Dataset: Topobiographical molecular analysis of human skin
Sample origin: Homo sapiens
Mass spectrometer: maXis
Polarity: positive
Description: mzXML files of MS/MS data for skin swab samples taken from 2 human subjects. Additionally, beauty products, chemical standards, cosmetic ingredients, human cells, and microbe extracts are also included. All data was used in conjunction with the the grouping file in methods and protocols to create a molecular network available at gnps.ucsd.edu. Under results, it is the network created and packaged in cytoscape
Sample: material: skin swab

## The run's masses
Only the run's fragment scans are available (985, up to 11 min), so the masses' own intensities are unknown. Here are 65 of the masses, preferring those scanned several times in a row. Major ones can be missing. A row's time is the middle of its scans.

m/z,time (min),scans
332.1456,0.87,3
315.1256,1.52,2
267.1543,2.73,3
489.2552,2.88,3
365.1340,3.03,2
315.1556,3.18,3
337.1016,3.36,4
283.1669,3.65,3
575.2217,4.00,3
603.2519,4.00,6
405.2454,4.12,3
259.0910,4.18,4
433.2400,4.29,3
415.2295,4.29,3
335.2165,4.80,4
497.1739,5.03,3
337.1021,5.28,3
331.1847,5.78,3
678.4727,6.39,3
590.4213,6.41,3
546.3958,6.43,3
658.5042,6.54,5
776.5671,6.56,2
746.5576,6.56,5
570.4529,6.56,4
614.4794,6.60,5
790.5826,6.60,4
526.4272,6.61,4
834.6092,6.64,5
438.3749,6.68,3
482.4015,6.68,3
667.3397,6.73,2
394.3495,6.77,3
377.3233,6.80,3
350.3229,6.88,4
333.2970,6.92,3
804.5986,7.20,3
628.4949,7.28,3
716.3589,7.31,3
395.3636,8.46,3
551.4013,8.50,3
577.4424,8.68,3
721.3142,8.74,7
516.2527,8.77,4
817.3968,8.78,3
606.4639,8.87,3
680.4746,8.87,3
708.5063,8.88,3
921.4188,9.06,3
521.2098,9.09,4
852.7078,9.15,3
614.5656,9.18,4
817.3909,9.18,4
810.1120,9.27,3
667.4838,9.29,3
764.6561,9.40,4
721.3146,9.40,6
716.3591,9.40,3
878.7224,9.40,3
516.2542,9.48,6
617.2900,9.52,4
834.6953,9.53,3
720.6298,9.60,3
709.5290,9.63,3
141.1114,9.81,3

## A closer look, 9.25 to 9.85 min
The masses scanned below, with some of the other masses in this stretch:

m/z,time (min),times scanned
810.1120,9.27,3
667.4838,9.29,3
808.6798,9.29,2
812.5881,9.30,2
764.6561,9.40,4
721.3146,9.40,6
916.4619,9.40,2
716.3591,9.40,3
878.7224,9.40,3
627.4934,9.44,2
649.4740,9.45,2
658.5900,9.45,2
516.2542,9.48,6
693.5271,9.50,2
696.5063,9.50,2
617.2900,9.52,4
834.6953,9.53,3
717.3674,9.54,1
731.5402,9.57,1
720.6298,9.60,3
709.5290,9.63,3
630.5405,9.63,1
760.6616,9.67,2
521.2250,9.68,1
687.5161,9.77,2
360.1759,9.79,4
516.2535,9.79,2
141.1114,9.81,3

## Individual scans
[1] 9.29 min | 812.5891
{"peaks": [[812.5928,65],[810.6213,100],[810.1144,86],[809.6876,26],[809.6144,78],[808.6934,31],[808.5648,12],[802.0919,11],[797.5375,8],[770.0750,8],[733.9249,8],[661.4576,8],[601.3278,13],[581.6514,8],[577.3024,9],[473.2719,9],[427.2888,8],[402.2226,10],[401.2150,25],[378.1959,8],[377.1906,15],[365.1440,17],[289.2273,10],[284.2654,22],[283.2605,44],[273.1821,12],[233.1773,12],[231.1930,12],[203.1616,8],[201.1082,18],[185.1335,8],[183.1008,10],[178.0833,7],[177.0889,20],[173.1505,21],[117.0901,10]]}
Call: Ion formula probably C45H82NO11+. Another ion of the same compound would help confirm this. Much of the strong signal is not assigned to this ion.

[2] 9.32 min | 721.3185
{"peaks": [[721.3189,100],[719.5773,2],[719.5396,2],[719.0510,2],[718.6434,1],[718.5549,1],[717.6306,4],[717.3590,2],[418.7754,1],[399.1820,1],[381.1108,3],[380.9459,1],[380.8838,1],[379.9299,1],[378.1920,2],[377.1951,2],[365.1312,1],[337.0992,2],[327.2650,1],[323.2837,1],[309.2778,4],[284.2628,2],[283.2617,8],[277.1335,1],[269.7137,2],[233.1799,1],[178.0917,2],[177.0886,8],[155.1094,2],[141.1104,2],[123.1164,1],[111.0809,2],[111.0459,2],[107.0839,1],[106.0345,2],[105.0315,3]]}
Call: Ion formula probably C38H50NaO12+.
Peak formulas, by exact mass:
  111.0809: C7H11O+
  123.1164: C9H15+
  283.2617: C18H35O2+
  721.3189: precursor

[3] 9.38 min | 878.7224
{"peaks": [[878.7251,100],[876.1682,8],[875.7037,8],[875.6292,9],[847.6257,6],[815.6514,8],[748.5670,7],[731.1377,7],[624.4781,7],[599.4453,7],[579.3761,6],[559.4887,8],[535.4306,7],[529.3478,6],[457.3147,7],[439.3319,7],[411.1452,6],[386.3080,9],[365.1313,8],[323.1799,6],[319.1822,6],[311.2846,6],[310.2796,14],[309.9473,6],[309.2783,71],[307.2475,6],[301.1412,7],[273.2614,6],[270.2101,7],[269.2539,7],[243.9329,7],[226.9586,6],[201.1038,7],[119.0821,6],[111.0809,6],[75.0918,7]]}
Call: Ion formula probably C56H96NO6+.
Peak formulas, by exact mass:
  111.0809: C7H11O+
  301.1412: C18H21O4+
  307.2475: C16H35O5+
  309.2783: C20H37O2+
  439.3319: C33H43+
  529.3478: C32H49O6+
  535.4306: C33H59O5+
  815.6514: C54H87O5+
  878.7251: precursor

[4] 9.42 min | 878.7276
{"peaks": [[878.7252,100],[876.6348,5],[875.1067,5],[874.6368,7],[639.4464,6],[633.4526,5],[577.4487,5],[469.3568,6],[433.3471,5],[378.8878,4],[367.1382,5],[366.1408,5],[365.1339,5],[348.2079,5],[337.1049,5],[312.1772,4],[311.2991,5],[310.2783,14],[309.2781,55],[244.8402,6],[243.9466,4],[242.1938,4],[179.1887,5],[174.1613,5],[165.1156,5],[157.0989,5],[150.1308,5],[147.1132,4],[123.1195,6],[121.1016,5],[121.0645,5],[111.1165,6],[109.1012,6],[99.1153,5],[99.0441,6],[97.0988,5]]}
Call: Ion formula probably C56H96NO6+. This scan alone may not settle the call.
Peak formulas, by exact mass:
  97.0988: C7H13+
  99.0441: C5H7O2+
  99.1153: C7H15+
  109.1012: C8H13+
  111.1165: C8H15+
  121.0645: C8H9O+
  121.1016: C9H13+
  157.0989: C12H13+
  309.2781: C20H37O2+
  312.1772: C16H26NO5+
  337.1049: C20H17O5+
  577.4487: C35H61O6+
  878.7252: precursor

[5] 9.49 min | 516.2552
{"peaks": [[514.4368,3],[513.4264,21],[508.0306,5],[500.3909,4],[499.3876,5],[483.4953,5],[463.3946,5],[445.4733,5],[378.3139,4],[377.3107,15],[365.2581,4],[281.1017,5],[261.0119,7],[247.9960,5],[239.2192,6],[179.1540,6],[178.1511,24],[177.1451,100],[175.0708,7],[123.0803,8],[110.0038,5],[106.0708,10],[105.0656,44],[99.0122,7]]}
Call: Ion formula probably C28H38NO8+. This scan alone may not settle the call. Much of the strong signal is not assigned to this ion.

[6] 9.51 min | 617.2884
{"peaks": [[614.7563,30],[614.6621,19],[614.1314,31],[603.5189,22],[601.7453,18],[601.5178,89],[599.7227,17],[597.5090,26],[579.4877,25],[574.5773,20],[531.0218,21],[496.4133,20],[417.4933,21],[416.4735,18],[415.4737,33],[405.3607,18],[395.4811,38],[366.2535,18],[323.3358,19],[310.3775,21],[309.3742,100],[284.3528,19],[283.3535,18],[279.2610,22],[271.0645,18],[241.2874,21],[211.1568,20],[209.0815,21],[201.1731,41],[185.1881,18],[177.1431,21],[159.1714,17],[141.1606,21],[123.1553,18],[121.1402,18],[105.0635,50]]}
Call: Ion formula probably C31H46NaO11+. Another ion of the same compound would help confirm this.

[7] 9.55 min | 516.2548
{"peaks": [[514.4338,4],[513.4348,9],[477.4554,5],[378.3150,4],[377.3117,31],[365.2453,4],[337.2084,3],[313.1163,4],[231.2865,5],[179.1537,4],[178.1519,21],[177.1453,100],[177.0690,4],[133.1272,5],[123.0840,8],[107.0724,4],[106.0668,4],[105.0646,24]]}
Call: Ion formula probably C28H38NO8+. This scan alone may not settle the call. Much of the strong signal is not assigned to this ion.

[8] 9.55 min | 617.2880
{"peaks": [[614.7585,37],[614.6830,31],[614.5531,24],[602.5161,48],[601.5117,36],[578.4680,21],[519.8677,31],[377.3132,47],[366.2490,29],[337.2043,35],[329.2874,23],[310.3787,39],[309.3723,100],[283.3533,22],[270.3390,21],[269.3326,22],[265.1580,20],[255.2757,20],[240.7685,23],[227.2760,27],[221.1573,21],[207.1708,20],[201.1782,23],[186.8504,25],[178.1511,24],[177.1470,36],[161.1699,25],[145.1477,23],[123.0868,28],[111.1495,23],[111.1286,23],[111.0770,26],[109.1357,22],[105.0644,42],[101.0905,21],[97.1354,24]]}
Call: Ion formula probably C31H46NaO11+. Another ion of the same compound would help confirm this.

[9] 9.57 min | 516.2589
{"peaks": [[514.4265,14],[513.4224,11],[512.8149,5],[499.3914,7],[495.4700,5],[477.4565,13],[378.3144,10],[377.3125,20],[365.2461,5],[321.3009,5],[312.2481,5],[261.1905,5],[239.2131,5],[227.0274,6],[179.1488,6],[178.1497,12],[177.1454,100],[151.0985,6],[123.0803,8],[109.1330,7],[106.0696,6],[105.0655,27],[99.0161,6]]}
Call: Ion formula probably C28H38NO8+. This scan alone may not settle the call. Much of the strong signal is not assigned to this ion.

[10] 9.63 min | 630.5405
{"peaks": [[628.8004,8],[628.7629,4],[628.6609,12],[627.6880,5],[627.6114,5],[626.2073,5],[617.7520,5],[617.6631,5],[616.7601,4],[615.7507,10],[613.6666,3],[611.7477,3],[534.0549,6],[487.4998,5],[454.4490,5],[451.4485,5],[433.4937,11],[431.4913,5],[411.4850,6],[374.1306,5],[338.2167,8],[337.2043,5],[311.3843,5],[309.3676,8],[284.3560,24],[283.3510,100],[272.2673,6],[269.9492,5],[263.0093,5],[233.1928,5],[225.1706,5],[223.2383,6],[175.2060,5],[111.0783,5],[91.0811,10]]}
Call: Ion formula probably C38H73NNaO4+. Another ion of the same compound would help confirm this. Much of the strong signal is not assigned to this ion.

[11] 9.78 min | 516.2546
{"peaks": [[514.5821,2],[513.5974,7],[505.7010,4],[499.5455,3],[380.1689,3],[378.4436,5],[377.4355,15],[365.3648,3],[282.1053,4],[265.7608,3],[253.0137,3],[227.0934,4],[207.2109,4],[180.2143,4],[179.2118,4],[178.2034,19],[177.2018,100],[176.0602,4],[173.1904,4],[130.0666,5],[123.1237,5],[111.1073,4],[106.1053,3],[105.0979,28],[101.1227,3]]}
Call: Ion formula probably C28H38NO8+. This scan alone may not settle the call. Much of the strong signal is not assigned to this ion.

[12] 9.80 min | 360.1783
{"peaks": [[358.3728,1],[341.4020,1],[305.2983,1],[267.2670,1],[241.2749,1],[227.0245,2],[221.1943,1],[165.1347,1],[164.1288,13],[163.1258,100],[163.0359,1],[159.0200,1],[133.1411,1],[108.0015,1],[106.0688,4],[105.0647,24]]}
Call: Ion formula probably C20H26NO5+. This scan alone may not settle the call. Much of the strong signal is not assigned to this ion.

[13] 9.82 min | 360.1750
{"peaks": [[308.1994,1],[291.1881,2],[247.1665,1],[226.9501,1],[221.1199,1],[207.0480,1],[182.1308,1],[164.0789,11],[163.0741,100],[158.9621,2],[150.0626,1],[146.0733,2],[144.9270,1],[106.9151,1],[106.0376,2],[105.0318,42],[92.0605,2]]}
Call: [M+NH4]+ of C20H22O5; probably Di(propylene glycol) dibenzoate, CC(COCC(C)OC(=O)c1ccccc1)OC(=O)c1ccccc1 or a near isomer. Likely class: Benzene and substituted derivatives.
Peak formulas, by exact mass:
  105.0318: C7H5O+
  163.0741: C10H11O2+
Structure candidates for C20H22O5 [M+NH4]+, most likely first:
  34% Di(propylene glycol) dibenzoate, CC(COCC(C)OC(=O)c1ccccc1)OC(=O)c1ccccc1
  14% 2-(2-benzoyloxypropoxy)propyl benzoate, CC(COC(=O)c1ccccc1)OCC(C)OC(=O)c1ccccc1
  6% 2-(1-benzoyloxypropan-2-yloxy)propyl benzoate, CC(COC(=O)c1ccccc1)OC(C)COC(=O)c1ccccc1
  4% 3-(3-benzoyloxypropoxy)propyl benzoate, O=C(OCCCOCCCOC(=O)c1ccccc1)c1ccccc1
  42% none of these

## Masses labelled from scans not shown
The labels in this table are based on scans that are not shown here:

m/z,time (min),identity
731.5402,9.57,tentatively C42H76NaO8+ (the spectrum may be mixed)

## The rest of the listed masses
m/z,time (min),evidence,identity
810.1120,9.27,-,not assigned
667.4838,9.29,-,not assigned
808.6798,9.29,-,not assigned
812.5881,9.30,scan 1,tentatively C45H82NO11+ (the spectrum may be mixed)
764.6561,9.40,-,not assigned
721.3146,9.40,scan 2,tentatively C38H50NaO12+
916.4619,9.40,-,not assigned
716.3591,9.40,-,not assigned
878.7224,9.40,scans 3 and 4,tentatively C56H96NO6+
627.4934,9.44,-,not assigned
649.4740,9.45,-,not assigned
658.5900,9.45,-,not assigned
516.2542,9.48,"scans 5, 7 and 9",tentatively C28H38NO8+ (the spectrum may be mixed)
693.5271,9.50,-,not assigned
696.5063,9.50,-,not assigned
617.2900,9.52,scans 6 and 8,tentatively C31H46NaO11+
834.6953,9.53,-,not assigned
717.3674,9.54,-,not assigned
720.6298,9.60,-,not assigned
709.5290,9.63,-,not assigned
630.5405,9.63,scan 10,tentatively C38H73NNaO4+ (the spectrum may be mixed)
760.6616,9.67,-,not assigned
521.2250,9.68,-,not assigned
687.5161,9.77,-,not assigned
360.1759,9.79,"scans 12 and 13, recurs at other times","likely Di(propylene glycol) dibenzoate or an isomer, C20H22O5 [M+NH4]+, usually a lab contaminant (perhaps background, or a peak's tail)"
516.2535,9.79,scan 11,tentatively C28H38NO8+ (the spectrum may be mixed)
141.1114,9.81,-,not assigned